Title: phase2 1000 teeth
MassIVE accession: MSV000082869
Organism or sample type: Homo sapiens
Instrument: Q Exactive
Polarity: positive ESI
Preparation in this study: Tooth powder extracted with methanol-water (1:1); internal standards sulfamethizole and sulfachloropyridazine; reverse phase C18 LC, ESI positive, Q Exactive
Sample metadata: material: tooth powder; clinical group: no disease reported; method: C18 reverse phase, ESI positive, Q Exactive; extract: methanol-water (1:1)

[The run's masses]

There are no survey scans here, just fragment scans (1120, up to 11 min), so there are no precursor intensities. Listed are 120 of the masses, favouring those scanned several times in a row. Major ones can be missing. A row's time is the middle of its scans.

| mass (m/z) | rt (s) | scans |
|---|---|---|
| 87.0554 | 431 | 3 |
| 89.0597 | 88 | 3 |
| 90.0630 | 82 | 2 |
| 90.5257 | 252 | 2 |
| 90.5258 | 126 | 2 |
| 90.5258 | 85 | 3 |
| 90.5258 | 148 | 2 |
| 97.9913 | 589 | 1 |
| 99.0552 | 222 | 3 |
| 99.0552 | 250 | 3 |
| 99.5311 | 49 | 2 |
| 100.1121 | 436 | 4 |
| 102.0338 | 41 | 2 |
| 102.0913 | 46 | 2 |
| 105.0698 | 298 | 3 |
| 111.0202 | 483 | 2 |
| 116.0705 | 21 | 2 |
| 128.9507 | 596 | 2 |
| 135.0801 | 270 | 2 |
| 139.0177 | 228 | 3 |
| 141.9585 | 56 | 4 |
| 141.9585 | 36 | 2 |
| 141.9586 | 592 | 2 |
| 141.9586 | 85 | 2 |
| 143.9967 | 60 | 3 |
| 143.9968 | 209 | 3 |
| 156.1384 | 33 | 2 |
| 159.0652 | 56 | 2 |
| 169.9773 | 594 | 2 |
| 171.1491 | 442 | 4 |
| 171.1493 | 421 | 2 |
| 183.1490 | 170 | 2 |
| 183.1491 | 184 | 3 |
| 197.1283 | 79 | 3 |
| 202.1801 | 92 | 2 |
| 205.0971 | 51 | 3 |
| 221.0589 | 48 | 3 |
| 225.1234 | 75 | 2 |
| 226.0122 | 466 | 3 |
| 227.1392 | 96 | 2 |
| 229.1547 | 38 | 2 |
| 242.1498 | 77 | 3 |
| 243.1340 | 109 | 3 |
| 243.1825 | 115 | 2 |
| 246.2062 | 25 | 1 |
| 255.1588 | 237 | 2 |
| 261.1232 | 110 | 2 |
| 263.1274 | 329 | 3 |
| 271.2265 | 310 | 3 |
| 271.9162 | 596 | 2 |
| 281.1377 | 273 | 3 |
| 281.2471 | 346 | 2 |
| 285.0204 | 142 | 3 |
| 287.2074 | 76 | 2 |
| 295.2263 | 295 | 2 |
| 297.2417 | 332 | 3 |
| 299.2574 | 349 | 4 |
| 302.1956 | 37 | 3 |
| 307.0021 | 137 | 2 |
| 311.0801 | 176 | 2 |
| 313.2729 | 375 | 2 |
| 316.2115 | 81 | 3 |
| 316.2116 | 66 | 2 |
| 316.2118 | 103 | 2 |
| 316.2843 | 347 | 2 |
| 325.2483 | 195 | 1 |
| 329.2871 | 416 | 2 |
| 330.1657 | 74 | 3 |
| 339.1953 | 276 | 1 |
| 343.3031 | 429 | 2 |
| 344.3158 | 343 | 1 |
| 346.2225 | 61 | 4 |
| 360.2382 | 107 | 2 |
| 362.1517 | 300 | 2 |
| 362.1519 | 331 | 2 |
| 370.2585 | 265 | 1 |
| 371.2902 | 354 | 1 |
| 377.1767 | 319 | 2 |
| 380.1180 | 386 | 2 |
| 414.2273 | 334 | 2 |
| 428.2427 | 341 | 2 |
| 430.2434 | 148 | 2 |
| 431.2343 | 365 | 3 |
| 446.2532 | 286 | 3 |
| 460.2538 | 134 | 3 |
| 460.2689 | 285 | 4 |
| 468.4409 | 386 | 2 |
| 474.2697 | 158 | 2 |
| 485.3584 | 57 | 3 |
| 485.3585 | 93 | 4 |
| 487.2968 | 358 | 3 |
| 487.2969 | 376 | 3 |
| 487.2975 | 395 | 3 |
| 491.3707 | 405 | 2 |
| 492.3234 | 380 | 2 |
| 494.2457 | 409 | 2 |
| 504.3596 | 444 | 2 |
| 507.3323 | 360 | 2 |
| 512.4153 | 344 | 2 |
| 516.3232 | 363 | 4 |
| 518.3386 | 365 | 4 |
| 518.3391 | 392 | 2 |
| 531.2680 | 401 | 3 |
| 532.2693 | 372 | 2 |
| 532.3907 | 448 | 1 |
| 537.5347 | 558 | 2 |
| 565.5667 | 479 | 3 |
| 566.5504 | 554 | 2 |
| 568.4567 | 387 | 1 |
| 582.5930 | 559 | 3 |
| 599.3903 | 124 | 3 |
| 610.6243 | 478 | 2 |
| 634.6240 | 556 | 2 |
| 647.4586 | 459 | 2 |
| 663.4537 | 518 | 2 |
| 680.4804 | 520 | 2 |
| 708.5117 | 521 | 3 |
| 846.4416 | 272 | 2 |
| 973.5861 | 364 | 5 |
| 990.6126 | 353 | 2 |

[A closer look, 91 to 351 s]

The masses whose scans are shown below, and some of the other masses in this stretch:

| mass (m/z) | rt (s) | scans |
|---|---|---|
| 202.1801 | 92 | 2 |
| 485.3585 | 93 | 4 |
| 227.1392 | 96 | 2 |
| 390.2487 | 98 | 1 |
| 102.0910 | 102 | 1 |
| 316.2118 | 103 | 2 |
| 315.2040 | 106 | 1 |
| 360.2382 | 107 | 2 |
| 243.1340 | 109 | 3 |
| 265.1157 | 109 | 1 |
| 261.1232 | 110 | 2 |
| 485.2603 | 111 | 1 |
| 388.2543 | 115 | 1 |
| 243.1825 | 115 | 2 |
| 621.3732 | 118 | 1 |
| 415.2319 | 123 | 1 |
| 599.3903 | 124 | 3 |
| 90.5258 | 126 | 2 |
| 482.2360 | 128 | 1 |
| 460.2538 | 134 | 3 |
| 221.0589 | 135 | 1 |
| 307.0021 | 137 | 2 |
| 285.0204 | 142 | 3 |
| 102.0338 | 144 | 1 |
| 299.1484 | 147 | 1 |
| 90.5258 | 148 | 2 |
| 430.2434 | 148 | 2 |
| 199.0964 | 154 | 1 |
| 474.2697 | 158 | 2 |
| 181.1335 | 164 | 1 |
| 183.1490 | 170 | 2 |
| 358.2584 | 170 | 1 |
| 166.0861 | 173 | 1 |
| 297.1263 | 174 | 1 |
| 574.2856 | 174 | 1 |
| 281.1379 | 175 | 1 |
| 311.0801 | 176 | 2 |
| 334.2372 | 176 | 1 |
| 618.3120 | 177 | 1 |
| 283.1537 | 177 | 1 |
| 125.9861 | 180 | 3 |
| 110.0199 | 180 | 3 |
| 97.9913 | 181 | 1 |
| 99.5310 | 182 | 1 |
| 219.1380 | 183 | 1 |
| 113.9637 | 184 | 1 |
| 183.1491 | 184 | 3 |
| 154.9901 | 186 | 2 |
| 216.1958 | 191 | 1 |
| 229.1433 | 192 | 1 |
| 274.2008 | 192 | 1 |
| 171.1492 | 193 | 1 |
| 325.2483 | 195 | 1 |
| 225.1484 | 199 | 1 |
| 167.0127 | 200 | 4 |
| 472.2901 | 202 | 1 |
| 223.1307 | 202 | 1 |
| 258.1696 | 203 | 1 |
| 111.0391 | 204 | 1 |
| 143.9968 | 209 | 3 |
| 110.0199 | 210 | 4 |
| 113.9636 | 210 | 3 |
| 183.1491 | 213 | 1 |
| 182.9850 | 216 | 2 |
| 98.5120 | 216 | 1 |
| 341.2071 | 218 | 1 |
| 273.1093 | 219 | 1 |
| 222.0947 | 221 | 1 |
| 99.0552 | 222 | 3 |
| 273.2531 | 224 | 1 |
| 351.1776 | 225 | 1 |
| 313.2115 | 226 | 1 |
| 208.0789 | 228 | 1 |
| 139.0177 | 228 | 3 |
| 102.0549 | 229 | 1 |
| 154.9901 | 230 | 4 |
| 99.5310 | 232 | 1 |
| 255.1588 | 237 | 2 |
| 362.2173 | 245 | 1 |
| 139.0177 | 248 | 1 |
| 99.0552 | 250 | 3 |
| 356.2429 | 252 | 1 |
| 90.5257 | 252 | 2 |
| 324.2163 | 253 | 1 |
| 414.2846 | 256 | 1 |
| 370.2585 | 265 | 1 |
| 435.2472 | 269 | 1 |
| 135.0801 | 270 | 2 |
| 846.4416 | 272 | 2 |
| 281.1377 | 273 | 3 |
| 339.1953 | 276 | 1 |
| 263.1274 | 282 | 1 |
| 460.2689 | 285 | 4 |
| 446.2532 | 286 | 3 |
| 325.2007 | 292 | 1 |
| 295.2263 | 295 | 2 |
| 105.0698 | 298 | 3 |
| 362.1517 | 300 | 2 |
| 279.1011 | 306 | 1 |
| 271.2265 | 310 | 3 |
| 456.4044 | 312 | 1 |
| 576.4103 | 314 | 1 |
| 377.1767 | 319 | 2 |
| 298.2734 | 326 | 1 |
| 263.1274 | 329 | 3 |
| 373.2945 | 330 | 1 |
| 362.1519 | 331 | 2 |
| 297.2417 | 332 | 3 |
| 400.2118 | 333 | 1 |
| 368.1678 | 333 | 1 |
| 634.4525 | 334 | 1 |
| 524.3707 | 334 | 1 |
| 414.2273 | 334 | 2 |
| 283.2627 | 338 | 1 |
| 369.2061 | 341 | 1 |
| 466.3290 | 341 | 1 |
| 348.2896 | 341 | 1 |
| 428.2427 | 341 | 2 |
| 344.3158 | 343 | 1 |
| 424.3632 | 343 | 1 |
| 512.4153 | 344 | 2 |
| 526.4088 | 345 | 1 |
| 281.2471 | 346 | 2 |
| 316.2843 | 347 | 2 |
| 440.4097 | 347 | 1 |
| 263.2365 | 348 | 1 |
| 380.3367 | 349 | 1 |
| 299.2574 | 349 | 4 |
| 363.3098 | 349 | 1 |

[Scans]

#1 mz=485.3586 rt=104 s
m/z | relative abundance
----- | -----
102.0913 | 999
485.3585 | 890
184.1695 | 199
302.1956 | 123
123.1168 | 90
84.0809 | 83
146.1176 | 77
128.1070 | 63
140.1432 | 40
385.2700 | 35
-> Likely CC1(C)CC(OC(=O)CCC(=O)OC2CC(C)(C)N(CCO)C(C)(C)C2)CC(C)(C)N1CCO (C26H48N2O6, [M+H]+). Estimated probability 0.71.
Assigned peaks: m/z 84.0809 C5H10N+ tetrahydropyridinium (piperidine type); m/z 102.0913 C5H12NO+; m/z 123.1168 C9H15+; m/z 128.1070 C7H14NO+; m/z 140.1432 C9H18N+; m/z 146.1176 C7H16NO2+; m/z 184.1695 C11H22NO+ (piece *C1CC(C)(C)N(CCO)C(C)(C)C1); m/z 302.1956 C15H28NO5+ (piece *OC(=O)CCC(=O)OC1CC(C)(C)N(CCO)C(C)(C)C1); m/z 485.3585 C26H49N2O6+ precursor
Ranked candidates for C26H48N2O6 [M+H]+: CC1(C)CC(OC(=O)CCC(=O)OC2CC(C)(C)N(CCO)C(C)(C)C2)CC(C)(C)N1CCO 0.71; CCON1C(C)(C)CC(OC(=O)CCC(=O)OC2CC(C)(C)N(OCC)C(C)(C)C2)CC1(C)C 0.04; not listed 0.25

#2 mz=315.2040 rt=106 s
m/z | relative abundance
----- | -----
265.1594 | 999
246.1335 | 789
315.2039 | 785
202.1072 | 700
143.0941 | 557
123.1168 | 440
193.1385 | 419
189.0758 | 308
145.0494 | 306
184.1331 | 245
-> By mass alone: 123.1168 C9H15+.

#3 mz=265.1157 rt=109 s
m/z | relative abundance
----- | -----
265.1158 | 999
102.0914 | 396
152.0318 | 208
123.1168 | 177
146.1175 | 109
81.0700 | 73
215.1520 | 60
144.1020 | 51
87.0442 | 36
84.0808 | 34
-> C11H18N2NaO4+; most likely C11H18N2O4 as [M+Na]+. No structure assigned. Estimated probability 0.77.
Assigned peaks: m/z 81.0700 C6H9+; m/z 84.0808 C5H10N+; m/z 87.0442 C4H7O2+; m/z 102.0914 C5H12NO+; m/z 123.1168 C9H15+; m/z 144.1020 C7H14NO2+; m/z 146.1175 C7H16NO2+; m/z 152.0318 C5H7NNaO3+; m/z 265.1158 C11H18N2NaO4+ precursor
Ranked candidates for C11H18N2O4 [M+Na]+: Pyroglutamylleucine, CC(C)CC(NC(=O)C1CCC(=O)N1)C(=O)O 0.10; CC(C)CC1NC(=O)C(CCC(=O)O)NC1=O 0.07; PyroglutamylIsoleucine, CCC(C)C(NC(=O)C1CCC(=O)N1)C(=O)O 0.05; not listed 0.78

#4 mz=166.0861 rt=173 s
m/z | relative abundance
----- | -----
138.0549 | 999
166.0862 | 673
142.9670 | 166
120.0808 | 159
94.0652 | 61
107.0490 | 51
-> [M+H]+ of C9H11NO2; best candidate, uncertain: benzocaine, CCOC(=O)c1ccc(N)cc1. Estimated probability 0.67.
Assigned peaks: m/z 94.0652 C6H8N+ (loss of C3H4O2); m/z 107.0490 C7H7O+ (loss of C2H5NO); m/z 120.0808 C8H10N+ (loss of CH2O2); m/z 138.0549 C7H8NO2+ (loss of C2H4); m/z 166.0862 C9H12NO2+ precursor
Ranked candidates for C9H11NO2 [M+H]+: benzocaine, CCOC(=O)c1ccc(N)cc1 0.67; Ethyl 3-aminobenzoate, CCOC(=O)c1cccc(N)c1 0.10; not listed 0.23

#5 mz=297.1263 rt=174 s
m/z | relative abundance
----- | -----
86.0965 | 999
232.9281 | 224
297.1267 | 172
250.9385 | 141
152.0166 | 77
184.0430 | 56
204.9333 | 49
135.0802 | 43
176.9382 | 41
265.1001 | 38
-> By mass alone: 86.0965 C5H12N+. Often a marker: 86.0965 (leucine or isoleucine immonium); isomers are possible. Ranked ion formulas (unconfirmed): C14H21N2O3S+ 0.40.

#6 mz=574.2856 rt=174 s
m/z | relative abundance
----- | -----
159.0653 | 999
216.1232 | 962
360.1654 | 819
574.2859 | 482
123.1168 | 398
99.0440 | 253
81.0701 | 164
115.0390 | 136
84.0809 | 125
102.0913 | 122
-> Best ion formula, uncertain: C27H44NO12+. Estimated probability 0.78.
Assigned peaks: m/z 81.0701 C6H9+; m/z 84.0809 C5H10N+; m/z 99.0440 C5H7O2+; m/z 102.0913 C5H12NO+; m/z 115.0390 C5H7O3+; m/z 123.1168 C9H15+; m/z 159.0653 C7H11O4+; m/z 216.1232 C10H18NO4+; m/z 360.1654 C16H26NO8+; m/z 574.2859 C27H44NO12+ precursor

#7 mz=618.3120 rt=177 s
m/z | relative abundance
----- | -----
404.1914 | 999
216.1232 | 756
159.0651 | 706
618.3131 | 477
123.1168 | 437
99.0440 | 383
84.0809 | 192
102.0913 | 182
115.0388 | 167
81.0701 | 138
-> Ranked ion formulas (unconfirmed): C29H48NO13+ 0.82. Assuming C29H48NO13+: assigned product ions: 404.1914 C18H30NO9+, 216.1232 C10H18NO4+, 159.0651 C7H11O4+, 123.1168 C9H15+, 115.0388 C5H7O3+, 99.0440 C5H7O2+, 81.0701 C6H9+.

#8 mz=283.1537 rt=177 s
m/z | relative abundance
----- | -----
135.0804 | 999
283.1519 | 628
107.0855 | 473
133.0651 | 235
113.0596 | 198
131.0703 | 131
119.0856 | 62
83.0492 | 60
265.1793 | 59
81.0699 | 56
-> Ranked ion formulas (unconfirmed): C15H23O5+ 0.76. Assuming C15H23O5+: fragments: 135.0804 C9H11O+, 133.0651 C9H9O+, 131.0703 C6H11O3+, 119.0856 C9H11+, 113.0596 C6H9O2+, 107.0855 C8H11+, 83.0492 C5H7O+, 81.0699 C6H9+. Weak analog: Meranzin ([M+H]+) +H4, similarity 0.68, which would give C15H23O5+.

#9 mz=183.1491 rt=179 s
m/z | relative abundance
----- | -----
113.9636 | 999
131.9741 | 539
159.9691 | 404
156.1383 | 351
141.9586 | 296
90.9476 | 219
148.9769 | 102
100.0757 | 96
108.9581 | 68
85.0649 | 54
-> Best ion formula, uncertain: C10H19N2O+. This ion alone may not settle the call. Some main peaks are unassigned, so the spectrum may be mixed.

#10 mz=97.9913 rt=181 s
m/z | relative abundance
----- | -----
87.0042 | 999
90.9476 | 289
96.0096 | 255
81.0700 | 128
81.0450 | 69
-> Not annotated.

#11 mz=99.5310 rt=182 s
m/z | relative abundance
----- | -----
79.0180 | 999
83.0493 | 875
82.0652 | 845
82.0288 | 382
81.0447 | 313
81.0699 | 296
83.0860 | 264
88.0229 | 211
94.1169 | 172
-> Not annotated.

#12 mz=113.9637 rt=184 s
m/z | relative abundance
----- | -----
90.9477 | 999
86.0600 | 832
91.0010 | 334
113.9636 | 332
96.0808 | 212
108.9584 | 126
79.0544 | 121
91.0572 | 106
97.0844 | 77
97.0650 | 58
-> Unassigned.

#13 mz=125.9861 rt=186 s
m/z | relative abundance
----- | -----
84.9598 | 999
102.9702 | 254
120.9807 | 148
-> Reads as calcium adduct ion (CaC3H4NO2+). Estimated probability 0.65.

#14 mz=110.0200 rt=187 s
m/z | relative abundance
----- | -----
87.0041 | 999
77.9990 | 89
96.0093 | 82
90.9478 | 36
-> Reads as inorganic or metal-containing ion. This scan alone may not settle the call. Estimated probability 0.90.

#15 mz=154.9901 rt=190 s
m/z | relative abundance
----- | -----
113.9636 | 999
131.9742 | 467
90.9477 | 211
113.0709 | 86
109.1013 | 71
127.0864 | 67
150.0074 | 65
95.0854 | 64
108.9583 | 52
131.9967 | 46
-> Reads as inorganic or metal-containing ion. Estimated probability 0.80.

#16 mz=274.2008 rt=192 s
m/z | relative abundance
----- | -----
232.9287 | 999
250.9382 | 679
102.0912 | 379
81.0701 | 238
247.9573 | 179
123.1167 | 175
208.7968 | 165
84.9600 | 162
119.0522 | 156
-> Ion formula C14H28NO4+; adduct and structure open. This scan alone may not settle the call.

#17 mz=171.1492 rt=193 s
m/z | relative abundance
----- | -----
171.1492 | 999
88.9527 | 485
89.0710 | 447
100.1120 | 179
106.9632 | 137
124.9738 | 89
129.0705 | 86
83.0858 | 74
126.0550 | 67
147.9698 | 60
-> C9H19N2O+; most likely C9H18N2O as [M+H]+. No structure assigned.

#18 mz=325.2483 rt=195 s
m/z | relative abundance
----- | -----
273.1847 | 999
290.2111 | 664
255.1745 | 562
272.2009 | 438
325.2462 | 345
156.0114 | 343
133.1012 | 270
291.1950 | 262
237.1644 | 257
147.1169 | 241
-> Losses from the precursor: H2O + NH3 to 290.2111. By mass alone: 147.1169 C11H15+, 133.1012 C10H13+. Ranked ion formulas (unconfirmed): C18H33N2O3+ 0.30.

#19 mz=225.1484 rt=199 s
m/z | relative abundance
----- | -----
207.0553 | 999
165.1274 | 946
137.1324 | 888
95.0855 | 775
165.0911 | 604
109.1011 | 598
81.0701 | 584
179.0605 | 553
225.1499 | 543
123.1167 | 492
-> Ion formula C13H21O3+; adduct and structure open. Estimated probability 1.00.
Assigned peaks: m/z 81.0701 C6H9+; m/z 95.0855 C7H11+; m/z 109.1011 C8H13+; m/z 123.1167 C9H15+; m/z 137.1324 C10H17+ (loss of C3H4O3); m/z 165.0911 C10H13O2+ (loss of C3H8O); m/z 165.1274 C11H17O+ (loss of C2H4O2); m/z 225.1499 C13H21O3+ precursor

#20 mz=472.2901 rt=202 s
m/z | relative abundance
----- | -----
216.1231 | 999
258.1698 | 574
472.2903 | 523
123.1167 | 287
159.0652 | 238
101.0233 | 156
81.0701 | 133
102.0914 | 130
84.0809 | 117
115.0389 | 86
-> Ranked ion formulas (unconfirmed): C24H42NO8+ 0.86. Assuming C24H42NO8+: assigned product ions: 258.1698 C13H24NO4+, 216.1231 C10H18NO4+, 159.0652 C7H11O4+, 123.1167 C9H15+, 115.0389 C5H7O3+, 101.0233 C4H5O3+, 81.0701 C6H9+.

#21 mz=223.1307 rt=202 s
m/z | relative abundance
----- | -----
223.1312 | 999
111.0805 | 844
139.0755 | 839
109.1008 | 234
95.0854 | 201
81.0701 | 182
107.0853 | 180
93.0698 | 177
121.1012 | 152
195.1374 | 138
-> By mass alone: 111.0805 C7H11O+, 109.1008 C8H13+, 107.0853 C8H11+, 95.0854 C7H11+, 81.0701 C6H9+.

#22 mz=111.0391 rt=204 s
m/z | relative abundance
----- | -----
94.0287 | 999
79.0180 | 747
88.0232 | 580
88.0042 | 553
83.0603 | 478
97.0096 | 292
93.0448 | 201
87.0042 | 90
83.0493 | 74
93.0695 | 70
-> No confident match or formula.

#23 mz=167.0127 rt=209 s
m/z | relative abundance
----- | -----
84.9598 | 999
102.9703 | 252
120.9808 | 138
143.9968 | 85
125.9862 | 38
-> Reads as inorganic or metal-containing ion. Estimated probability 0.80.

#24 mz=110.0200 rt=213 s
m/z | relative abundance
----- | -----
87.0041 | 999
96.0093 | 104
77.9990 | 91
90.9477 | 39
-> Reads as inorganic or metal-containing ion. Estimated probability 0.92.

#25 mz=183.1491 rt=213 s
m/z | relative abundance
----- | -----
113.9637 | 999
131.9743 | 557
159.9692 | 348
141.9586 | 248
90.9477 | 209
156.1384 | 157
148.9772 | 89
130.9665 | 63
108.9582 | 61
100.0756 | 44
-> Best ion formula, uncertain: C10H19N2O+. This ion alone may not settle the call. Some main peaks are unassigned, so the spectrum may be mixed.

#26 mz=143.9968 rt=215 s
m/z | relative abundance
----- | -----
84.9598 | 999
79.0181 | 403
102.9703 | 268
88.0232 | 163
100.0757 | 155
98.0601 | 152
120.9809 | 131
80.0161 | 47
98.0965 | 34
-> Reads as calcium adduct ion (CaC3H6NO3+). Estimated probability 0.58.

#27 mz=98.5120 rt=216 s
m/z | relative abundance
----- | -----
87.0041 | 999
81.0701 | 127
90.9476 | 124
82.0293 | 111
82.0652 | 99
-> Unknown.

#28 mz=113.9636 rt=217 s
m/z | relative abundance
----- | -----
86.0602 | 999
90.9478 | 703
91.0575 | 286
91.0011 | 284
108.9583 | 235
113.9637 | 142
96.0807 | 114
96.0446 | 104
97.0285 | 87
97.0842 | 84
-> Unassigned.

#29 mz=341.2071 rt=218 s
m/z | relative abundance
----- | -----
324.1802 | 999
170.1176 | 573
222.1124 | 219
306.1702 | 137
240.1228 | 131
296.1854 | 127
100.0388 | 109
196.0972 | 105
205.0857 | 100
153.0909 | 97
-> Best ion formula, uncertain: C17H29N2O5+. This scan alone may not settle the call. Estimated probability 0.59.
Assigned peaks: m/z 100.0388 C4H6NO2+; m/z 153.0909 C9H13O2+; m/z 170.1176 C9H16NO2+; m/z 196.0972 C10H14NO3+; m/z 222.1124 C12H16NO3+; m/z 240.1228 C12H18NO4+; m/z 296.1854 C16H26NO4+ (loss of CH3NO); m/z 306.1702 C17H24NO4+ (loss of H2O + NH3); m/z 324.1802 C17H26NO5+ (loss of NH3)

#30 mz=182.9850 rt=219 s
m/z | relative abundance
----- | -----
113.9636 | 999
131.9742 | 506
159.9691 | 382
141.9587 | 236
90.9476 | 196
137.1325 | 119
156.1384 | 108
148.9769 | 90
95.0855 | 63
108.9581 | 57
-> Reads as inorganic or metal-containing ion. Estimated probability 0.80.

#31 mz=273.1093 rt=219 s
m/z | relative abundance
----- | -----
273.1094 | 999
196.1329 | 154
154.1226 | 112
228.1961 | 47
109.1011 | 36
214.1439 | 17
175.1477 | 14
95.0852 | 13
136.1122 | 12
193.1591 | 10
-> Best ion formula, uncertain: C14H18NaO4+. This scan alone may not settle the call.

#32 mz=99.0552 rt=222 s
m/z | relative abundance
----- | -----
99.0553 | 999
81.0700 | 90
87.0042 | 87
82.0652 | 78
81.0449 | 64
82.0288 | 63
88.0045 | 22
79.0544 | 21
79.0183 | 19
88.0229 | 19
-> C4H7N2O+; most likely C4H6N2O as [M+H]+. No structure assigned.

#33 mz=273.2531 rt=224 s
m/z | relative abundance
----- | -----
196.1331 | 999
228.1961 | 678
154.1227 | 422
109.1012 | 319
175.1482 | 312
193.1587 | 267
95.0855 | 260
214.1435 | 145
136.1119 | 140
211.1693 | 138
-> Losses from the precursor: C2H7N to 228.1961.

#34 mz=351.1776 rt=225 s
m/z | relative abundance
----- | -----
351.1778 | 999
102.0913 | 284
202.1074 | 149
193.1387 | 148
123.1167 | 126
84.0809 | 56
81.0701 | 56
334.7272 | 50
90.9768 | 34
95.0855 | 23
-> By mass alone: 123.1167 C9H15+, 102.0913 C5H12NO+, 95.0855 C7H11+, 84.0809 C5H10N+, 81.0701 C6H9+. Often a marker: 84.0809 (lysine or pipecolate immonium); isomers are possible.

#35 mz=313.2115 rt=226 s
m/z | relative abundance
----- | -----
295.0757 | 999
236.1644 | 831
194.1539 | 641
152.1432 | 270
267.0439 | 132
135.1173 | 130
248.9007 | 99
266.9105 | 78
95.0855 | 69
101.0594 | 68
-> By mass alone: 152.1432 C10H18N+, 135.1173 C10H15+, 101.0594 C5H9O2+, 95.0855 C7H11+.

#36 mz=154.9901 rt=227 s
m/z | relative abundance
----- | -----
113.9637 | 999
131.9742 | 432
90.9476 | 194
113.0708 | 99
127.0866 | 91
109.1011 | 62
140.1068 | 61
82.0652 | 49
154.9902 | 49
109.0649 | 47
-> Reads as inorganic or metal-containing ion. Estimated probability 0.80.

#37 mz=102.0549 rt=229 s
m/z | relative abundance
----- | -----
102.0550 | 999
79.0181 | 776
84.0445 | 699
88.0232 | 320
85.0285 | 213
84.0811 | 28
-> C4H8NO2+; most likely C4H7NO2 as [M+H]+. No structure assigned.

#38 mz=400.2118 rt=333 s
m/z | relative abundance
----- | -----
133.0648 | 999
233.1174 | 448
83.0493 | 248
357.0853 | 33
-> C23H30NO5+; most likely C23H26O5 as [M+NH4]+. No structure assigned. Estimated probability 0.95.
Assigned peaks: m/z 83.0493 C5H7O+; m/z 133.0648 C9H9O+; m/z 233.1174 C14H17O3+

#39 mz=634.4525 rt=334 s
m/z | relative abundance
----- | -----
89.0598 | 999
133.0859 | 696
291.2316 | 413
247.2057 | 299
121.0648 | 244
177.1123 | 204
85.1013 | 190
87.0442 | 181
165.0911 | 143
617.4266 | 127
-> C33H60O10, seen as [M+NH4]+. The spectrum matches Nonoxynol-9, CCCCCCCCCc1ccc(OCCOCCOCCOCCOCCOCCOCCOCCOCCO)cc1 (MSI level 2).
Assigned peaks: m/z 85.1013 C6H13+ (piece *CCCCCC); m/z 87.0442 C4H7O2+; m/z 89.0598 C4H9O2+ (piece *CCOCCO); m/z 121.0648 C8H9O+; m/z 133.0859 C6H13O3+ (piece *CCOCCOCCO); m/z 165.0911 C10H13O2+; m/z 177.1123 C8H17O4+ (piece *CCOCCOCCOCCO); m/z 247.2057 C17H27O+ (piece *CCOc1ccc(CCCCCCCCC)cc1); m/z 291.2316 C19H31O2+ (piece *CCOCCOc1ccc(CCCCCCCCC)cc1); m/z 617.4266 C33H61O10+ (loss of NH3)

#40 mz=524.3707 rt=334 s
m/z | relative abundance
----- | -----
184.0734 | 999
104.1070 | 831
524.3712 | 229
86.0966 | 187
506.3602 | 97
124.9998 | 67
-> [M+H]+ of LPC 18:0, C26H54NO7P (rule-based lipid annotation).
Assigned peaks: m/z 86.0966 C5H12N+; m/z 104.1070 C5H14NO+; m/z 124.9998 C2H6O4P+; m/z 184.0734 C5H15NO4P+; m/z 506.3602 C26H53NO6P+ (loss of H2O); m/z 524.3712 C26H55NO7P+ precursor

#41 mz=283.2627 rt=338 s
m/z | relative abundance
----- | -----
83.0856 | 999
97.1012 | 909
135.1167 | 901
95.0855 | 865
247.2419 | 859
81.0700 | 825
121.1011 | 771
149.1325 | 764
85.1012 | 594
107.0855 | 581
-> Ion formula C18H35O2+; adduct and structure open. Estimated probability 1.00.
Assigned peaks: m/z 81.0700 C6H9+; m/z 83.0856 C6H11+; m/z 85.1012 C6H13+; m/z 95.0855 C7H11+; m/z 97.1012 C7H13+; m/z 107.0855 C8H11+; m/z 121.1011 C9H13+; m/z 135.1167 C10H15+; m/z 149.1325 C11H17+; m/z 247.2419 C18H31+ (loss of 2 H2O)

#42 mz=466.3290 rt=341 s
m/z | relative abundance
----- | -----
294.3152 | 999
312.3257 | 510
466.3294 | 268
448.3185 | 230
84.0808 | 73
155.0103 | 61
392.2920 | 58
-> C23H49NO6P+; most likely C23H48NO6P as [M+H]+. No structure assigned. Estimated probability 0.97. Likely class: Glycerophospholipids.
Assigned peaks: m/z 84.0808 C5H10N+; m/z 155.0103 C3H8O5P+; m/z 294.3152 C20H40N+; m/z 312.3257 C20H42NO+; m/z 392.2920 C20H43NO4P+ (loss of C3H6O2); m/z 448.3185 C23H47NO5P+ (loss of H2O); m/z 466.3294 C23H49NO6P+ precursor

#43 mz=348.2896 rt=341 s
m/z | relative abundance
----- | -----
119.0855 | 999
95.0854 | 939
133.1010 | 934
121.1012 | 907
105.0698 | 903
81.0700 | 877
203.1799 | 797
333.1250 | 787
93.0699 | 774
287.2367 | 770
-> Tentative: NAE 20:4 (C22H37NO2, [M+H]+).
Assigned peaks: m/z 81.0700 C6H9+; m/z 93.0699 C7H9+; m/z 95.0854 C7H11+; m/z 105.0698 C8H9+; m/z 119.0855 C9H11+; m/z 121.1012 C9H13+; m/z 133.1010 C10H13+; m/z 203.1799 C15H23+; m/z 287.2367 C20H31O+ (loss of C2H7NO)

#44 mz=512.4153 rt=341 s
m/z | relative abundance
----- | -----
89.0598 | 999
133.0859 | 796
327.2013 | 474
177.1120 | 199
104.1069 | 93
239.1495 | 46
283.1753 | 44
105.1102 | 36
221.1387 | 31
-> C26H58NO8+; most likely C26H54O8 as [M+NH4]+. No structure assigned. Estimated probability 0.96.
Assigned peaks: m/z 89.0598 C4H9O2+; m/z 133.0859 C6H13O3+; m/z 177.1120 C8H17O4+; m/z 239.1495 C10H23O6+; m/z 283.1753 C12H27O7+; m/z 327.2013 C14H31O8+

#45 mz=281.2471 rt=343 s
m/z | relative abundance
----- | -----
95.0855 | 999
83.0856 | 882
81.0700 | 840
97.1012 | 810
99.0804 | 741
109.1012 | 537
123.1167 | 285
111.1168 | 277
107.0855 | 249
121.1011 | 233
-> Ion formula C18H33O2+; adduct and structure open. Estimated probability 1.00.
Assigned peaks: m/z 81.0700 C6H9+; m/z 83.0856 C6H11+; m/z 95.0855 C7H11+; m/z 97.1012 C7H13+; m/z 99.0804 C6H11O+; m/z 107.0855 C8H11+; m/z 109.1012 C8H13+; m/z 111.1168 C8H15+; m/z 121.1011 C9H13+; m/z 123.1167 C9H15+

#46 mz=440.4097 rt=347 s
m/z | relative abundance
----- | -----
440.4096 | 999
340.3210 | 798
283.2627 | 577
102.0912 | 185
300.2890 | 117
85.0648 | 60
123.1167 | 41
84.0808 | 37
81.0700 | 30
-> C27H54NO3+; most likely C27H53NO3 as [M+H]+. No structure assigned. Estimated probability 0.98.
Assigned peaks: m/z 84.0808 C5H10N+; m/z 85.0648 C5H9O+; m/z 102.0912 C5H12NO+; m/z 123.1167 C9H15+; m/z 283.2627 C18H35O2+; m/z 300.2890 C18H38NO2+; m/z 340.3210 C21H42NO2+; m/z 440.4096 C27H54NO3+ precursor
Ranked candidates for C27H53NO3 [M+H]+: CCCCCCCCCCCCCCCC(=O)OCCN1C(C)(C)CC(O)CC1(C)C (in silico) 0.20; not listed 0.80

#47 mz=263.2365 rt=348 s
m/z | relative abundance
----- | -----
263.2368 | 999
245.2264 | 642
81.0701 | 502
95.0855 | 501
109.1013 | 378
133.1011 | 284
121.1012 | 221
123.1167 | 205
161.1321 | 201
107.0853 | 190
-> Ion formula C18H31O+; adduct and structure open. Estimated probability 1.00.
Assigned peaks: m/z 81.0701 C6H9+; m/z 95.0855 C7H11+; m/z 107.0853 C8H11+; m/z 109.1013 C8H13+; m/z 121.1012 C9H13+; m/z 123.1167 C9H15+; m/z 133.1011 C10H13+; m/z 161.1321 C12H17+; m/z 245.2264 C18H29+ (loss of H2O); m/z 263.2368 C18H31O+ precursor

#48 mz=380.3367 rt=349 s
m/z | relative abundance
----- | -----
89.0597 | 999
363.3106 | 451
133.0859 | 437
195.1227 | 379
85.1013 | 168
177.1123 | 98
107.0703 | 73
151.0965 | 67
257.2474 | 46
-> Likely 3,6,9,12-Tetraoxatetracosan-1-ol, CCCCCCCCCCCCOCCOCCOCCOCCO or a close isomer (C20H42O5, [M+NH4]+). Estimated probability 0.83.
Assigned peaks: m/z 85.1013 C6H13+; m/z 107.0703 C4H11O3+; m/z 151.0965 C6H15O4+; m/z 195.1227 C8H19O5+; m/z 363.3106 C20H43O5+ (loss of NH3)

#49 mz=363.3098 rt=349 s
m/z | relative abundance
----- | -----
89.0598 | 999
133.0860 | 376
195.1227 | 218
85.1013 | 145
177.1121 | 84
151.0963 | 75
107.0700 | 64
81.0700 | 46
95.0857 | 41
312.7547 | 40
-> Appears at about the same time as scan 48, and together they fit one molecule, C20H42O5, as [M+NH4]+ there and [M+H]+ here. The ion is then C20H43O5+.
Assigned peaks: m/z 81.0700 C6H9+; m/z 85.1013 C6H13+; m/z 95.0857 C7H11+; m/z 107.0700 C4H11O3+; m/z 151.0963 C6H15O4+; m/z 195.1227 C8H19O5+

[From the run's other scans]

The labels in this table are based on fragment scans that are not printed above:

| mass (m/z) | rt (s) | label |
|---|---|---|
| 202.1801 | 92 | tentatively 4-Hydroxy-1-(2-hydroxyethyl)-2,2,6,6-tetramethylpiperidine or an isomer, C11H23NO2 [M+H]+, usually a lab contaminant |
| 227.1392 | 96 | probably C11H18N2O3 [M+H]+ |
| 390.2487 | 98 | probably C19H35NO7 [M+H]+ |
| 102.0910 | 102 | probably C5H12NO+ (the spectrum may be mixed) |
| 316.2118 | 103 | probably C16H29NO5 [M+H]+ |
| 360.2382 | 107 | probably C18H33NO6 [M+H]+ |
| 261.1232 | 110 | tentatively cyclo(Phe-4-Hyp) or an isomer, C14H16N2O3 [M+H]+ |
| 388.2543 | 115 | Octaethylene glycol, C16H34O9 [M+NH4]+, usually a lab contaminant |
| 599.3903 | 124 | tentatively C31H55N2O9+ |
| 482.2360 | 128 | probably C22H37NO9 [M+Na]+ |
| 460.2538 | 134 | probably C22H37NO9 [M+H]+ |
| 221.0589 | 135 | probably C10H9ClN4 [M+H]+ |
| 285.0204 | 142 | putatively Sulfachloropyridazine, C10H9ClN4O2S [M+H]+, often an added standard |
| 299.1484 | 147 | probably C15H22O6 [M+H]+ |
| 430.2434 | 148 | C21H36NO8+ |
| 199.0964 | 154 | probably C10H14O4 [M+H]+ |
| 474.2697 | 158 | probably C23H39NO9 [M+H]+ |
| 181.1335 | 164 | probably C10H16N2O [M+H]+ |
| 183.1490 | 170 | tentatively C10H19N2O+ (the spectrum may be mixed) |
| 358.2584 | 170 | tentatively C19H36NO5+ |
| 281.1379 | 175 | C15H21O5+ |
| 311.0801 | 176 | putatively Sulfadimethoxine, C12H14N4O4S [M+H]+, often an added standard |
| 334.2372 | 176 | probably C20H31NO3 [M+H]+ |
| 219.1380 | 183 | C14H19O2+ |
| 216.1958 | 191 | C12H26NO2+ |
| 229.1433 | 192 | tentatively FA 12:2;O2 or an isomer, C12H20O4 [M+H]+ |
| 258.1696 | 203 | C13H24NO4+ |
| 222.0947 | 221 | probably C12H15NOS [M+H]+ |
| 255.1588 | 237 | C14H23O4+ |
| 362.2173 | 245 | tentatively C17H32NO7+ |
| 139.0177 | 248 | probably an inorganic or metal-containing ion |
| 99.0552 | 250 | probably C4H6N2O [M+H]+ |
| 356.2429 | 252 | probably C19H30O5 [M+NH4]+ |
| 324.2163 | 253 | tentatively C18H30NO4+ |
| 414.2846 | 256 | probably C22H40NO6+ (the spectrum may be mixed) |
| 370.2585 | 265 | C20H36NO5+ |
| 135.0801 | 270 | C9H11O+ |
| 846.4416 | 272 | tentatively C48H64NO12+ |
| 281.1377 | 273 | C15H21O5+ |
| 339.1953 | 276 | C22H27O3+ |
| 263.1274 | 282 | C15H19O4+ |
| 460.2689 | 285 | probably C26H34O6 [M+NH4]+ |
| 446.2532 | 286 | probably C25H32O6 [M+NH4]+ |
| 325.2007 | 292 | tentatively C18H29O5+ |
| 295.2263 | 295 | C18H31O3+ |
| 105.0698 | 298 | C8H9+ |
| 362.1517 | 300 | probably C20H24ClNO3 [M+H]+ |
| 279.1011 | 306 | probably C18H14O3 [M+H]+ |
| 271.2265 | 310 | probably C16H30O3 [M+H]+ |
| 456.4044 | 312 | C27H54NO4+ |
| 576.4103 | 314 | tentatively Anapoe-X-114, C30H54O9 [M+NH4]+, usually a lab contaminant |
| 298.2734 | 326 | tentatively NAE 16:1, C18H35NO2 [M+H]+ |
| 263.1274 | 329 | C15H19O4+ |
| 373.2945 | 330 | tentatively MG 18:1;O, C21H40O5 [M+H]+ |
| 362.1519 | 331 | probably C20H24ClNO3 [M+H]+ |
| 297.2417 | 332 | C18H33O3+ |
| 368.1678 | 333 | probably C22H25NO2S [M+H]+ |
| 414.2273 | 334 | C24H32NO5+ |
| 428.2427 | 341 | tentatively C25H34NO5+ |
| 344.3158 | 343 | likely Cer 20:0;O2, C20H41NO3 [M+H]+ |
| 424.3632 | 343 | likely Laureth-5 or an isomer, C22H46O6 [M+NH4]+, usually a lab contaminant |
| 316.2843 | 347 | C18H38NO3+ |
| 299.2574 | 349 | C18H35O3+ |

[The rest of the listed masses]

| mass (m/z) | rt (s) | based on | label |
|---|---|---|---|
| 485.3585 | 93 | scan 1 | likely CC1(C)CC(OC(=O)CCC(=O)OC2CC(C)(C)N(CCO)C(C)(C)C2)CC(C)(C)N1CCO, C26H48N2O6 [M+H]+, usually a lab contaminant |
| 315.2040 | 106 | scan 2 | unassigned |
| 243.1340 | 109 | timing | probably [M+H]+ of the molecule that gives 265.1157 (C11H18N2O4) |
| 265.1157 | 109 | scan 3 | probably C11H18N2O4 [M+Na]+ |
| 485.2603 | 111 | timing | probably [2M+H]+ of the molecule that gives 265.1157 (C11H18N2O4) |
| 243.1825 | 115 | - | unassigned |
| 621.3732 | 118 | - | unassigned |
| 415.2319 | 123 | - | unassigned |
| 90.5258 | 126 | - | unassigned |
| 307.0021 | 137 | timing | probably [M+Na]+ of the molecule that gives 285.0204 (putatively Sulfachloropyridazine), often an added standard |
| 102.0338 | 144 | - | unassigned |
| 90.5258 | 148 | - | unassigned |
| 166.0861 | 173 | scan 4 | tentatively benzocaine, C9H11NO2 [M+H]+ |
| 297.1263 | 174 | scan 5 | unassigned |
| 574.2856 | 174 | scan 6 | tentatively C27H44NO12+ |
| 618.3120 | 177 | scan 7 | unassigned |
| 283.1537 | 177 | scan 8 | unassigned |
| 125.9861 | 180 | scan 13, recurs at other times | probably a calcium adduct ion (perhaps background, or a peak's tail) |
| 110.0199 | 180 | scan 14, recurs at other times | probably an inorganic or metal-containing ion (perhaps background, or a peak's tail) |
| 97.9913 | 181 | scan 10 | unassigned |
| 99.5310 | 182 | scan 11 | unassigned |
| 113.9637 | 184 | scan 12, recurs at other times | unassigned (perhaps background, or a peak's tail) |
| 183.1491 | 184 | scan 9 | tentatively C10H19N2O+ (the spectrum may be mixed) |
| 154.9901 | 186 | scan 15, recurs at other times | probably an inorganic or metal-containing ion (perhaps background, or a peak's tail) |
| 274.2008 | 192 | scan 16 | probably C14H28NO4+ |
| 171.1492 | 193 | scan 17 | probably C9H18N2O [M+H]+ |
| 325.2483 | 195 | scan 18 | unassigned |
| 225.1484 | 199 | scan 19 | C13H21O3+ |
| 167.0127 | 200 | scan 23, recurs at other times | probably an inorganic or metal-containing ion (perhaps background, or a peak's tail) |
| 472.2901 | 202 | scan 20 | unassigned |
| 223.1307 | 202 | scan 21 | unassigned |
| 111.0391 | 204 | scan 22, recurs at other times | unassigned (perhaps background, or a peak's tail) |
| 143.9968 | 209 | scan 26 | probably a calcium adduct ion |
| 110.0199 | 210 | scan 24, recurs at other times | probably an inorganic or metal-containing ion (perhaps background, or a peak's tail) |
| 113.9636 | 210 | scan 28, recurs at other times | unassigned (perhaps background, or a peak's tail) |
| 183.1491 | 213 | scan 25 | tentatively C10H19N2O+ (the spectrum may be mixed) |
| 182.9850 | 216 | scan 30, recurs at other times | probably an inorganic or metal-containing ion (perhaps background, or a peak's tail) |
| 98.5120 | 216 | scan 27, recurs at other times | unassigned (perhaps background, or a peak's tail) |
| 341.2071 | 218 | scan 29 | tentatively C17H29N2O5+ |
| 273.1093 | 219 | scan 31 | tentatively C14H18NaO4+ |
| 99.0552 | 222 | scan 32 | probably C4H6N2O [M+H]+ |
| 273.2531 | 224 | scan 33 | unassigned |
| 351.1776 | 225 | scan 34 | unassigned |
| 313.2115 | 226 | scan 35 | unassigned |
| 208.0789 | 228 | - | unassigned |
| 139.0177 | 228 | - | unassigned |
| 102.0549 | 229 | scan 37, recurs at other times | probably C4H7NO2 [M+H]+ (perhaps background, or a peak's tail) |
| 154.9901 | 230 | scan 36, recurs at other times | probably an inorganic or metal-containing ion (perhaps background, or a peak's tail) |
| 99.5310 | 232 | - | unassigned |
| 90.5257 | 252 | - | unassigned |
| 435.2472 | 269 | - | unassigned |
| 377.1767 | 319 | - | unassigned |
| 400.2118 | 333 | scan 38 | probably C23H26O5 [M+NH4]+ |
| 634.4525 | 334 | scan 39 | putatively Nonoxynol-9, C33H60O10 [M+NH4]+, usually a lab contaminant |
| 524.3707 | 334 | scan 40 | LPC 18:0, C26H54NO7P [M+H]+ |
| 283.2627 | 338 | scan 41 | C18H35O2+ |
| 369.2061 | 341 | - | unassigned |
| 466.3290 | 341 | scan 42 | probably C23H48NO6P [M+H]+ |
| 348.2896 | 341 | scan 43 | tentatively NAE 20:4 or an isomer, C22H37NO2 [M+H]+ |
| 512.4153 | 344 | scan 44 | probably C26H54O8 [M+NH4]+, in a PEG-type series, so probably a contaminant |
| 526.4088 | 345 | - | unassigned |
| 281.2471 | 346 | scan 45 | C18H33O2+ |
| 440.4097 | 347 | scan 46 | probably C27H53NO3 [M+H]+ |
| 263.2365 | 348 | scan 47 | C18H31O+ |
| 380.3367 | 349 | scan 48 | likely 3,6,9,12-Tetraoxatetracosan-1-ol or an isomer, C20H42O5 [M+NH4]+, usually a lab contaminant |
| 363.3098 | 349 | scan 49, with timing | probably [M+H]+ of the molecule that gives 380.3367 (likely 3,6,9,12-Tetraoxatetracosan-1-ol or an isomer), usually a lab contaminant |

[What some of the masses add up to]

- At 109 s, 3 masses probably come from one molecule, C11H18N2O4: 265.1157 [M+Na]+, 243.1340 [M+H]+ and 485.2603 [2M+H]+.
- At 142 s, 2 masses probably come from one molecule, putatively Sulfachloropyridazine (C10H9ClN4O2S), often an added standard: 285.0204 [M+H]+ and 307.0021 [M+Na]+.
- At 349 s, 2 masses probably come from one molecule, likely 3,6,9,12-Tetraoxatetracosan-1-ol or an isomer (C20H42O5), usually a lab contaminant: 380.3367 [M+NH4]+ and 363.3098 [M+H]+.